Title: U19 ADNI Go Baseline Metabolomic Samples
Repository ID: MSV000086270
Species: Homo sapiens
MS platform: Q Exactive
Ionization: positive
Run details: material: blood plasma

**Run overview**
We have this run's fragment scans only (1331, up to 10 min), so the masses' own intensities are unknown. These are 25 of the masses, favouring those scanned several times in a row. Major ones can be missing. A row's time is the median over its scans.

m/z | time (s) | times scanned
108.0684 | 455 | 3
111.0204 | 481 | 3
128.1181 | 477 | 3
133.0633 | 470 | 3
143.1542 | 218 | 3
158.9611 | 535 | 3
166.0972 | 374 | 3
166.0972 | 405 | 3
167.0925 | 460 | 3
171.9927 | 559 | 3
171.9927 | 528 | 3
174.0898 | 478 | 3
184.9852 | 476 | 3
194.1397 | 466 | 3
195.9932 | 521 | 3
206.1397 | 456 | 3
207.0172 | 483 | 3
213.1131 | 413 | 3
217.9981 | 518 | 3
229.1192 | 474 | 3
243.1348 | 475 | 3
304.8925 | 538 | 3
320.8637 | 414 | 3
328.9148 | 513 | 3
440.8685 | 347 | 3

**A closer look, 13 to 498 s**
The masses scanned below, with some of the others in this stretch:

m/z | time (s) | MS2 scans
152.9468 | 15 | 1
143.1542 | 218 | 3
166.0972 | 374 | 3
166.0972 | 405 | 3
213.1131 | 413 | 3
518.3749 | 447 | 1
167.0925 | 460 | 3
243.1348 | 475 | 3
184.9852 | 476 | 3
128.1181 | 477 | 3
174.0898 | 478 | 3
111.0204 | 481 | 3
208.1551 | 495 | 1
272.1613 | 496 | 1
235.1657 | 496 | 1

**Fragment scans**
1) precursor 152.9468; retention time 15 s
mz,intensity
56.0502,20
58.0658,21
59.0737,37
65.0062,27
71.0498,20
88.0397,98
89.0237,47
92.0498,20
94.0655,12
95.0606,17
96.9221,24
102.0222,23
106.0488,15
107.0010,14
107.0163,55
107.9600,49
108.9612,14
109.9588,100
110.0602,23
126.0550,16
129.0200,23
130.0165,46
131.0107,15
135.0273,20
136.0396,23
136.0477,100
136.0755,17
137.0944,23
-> No confident formula. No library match.

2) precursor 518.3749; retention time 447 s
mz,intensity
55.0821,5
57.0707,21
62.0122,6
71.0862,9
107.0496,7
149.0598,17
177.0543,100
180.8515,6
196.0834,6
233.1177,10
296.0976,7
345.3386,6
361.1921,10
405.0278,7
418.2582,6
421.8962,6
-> By mass alone: 107.0496 C7H7O+. Candidate ion formulas, none certain: C31H53NO3P+, score 0.10. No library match.

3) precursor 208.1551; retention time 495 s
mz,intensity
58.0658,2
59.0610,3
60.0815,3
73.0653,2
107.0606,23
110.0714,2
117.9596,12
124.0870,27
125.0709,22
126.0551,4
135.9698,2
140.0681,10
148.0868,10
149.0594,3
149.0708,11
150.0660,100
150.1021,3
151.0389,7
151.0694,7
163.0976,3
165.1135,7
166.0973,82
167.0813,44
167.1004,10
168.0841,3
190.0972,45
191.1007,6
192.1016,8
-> Ion formula probably C10H18N5+. This ion alone may not settle the call. Much of the strong signal is not assigned to this ion.

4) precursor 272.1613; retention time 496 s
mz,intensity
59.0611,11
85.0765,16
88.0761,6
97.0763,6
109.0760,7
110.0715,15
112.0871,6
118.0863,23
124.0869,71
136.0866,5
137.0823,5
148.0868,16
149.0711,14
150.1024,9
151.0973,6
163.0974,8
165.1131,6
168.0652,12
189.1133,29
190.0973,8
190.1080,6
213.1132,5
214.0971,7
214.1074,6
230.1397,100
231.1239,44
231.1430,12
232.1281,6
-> Ion formula probably C13H18N7+. This ion alone may not settle the call.
Assigned peaks: 230.1397 = C12H16N5+ (loss of CH2N2); 213.1132 = C12H13N4+ (loss of CH5N3); 190.1080 = C9H12N5+ (loss of C4H6N2); 189.1133 = C10H13N4+ (loss of C3H5N3); 165.1131 = C8H13N4+; 163.0974 = C8H11N4+; 151.0973 = C7H11N4+; 150.1024 = C8H12N3+; 148.0868 = C8H10N3+; 137.0823 = C6H9N4+; 136.0866 = C7H10N3+; 124.0869 = C6H10N3+; 112.0871 = C5H10N3+; 110.0715 = C5H8N3+; 109.0760 = C6H9N2+; 97.0763 = C5H9N2+; 85.0765 = C4H9N2+; 59.0611 = C2H7N2+

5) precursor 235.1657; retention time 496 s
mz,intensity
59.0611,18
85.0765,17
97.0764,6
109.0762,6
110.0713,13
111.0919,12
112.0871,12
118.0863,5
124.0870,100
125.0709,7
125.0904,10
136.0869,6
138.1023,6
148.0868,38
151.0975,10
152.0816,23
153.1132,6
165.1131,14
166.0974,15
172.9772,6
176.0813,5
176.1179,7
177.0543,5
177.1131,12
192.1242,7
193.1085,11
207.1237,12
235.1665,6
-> Ion formula probably C11H19N6+. This ion alone may not settle the call.
Assigned peaks: 235.1665 = C11H19N6+ precursor; 192.1242 = C9H14N5+ (loss of C2H5N); 176.1179 = C10H14N3+ (loss of CH5N3); 165.1131 = C8H13N4+ (loss of C3H6N2); 153.1132 = C7H13N4+ (loss of C4H6N2); 151.0975 = C7H11N4+ (loss of C4H8N2); 148.0868 = C8H10N3+ (loss of C3H9N3); 138.1023 = C7H12N3+ (loss of C4H7N3); 136.0869 = C7H10N3+ (loss of C4H9N3); 124.0870 = C6H10N3+; 112.0871 = C5H10N3+; 111.0919 = C6H11N2+; 110.0713 = C5H8N3+; 109.0762 = C6H9N2+; 97.0764 = C5H9N2+; 85.0765 = C4H9N2+; 59.0611 = C2H7N2+

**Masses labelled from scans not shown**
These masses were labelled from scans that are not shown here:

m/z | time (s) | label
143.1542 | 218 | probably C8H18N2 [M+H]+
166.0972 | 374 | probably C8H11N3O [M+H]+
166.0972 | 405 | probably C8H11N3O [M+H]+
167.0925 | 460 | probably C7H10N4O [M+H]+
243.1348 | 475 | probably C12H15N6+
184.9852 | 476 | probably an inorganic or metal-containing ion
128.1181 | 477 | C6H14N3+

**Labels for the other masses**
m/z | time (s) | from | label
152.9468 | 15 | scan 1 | unknown
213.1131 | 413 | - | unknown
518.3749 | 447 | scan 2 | unknown
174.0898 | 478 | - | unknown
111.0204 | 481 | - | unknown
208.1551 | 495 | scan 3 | tentatively C10H18N5+ (the spectrum may be mixed)
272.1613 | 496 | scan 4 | tentatively C13H18N7+
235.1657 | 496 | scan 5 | tentatively C11H19N6+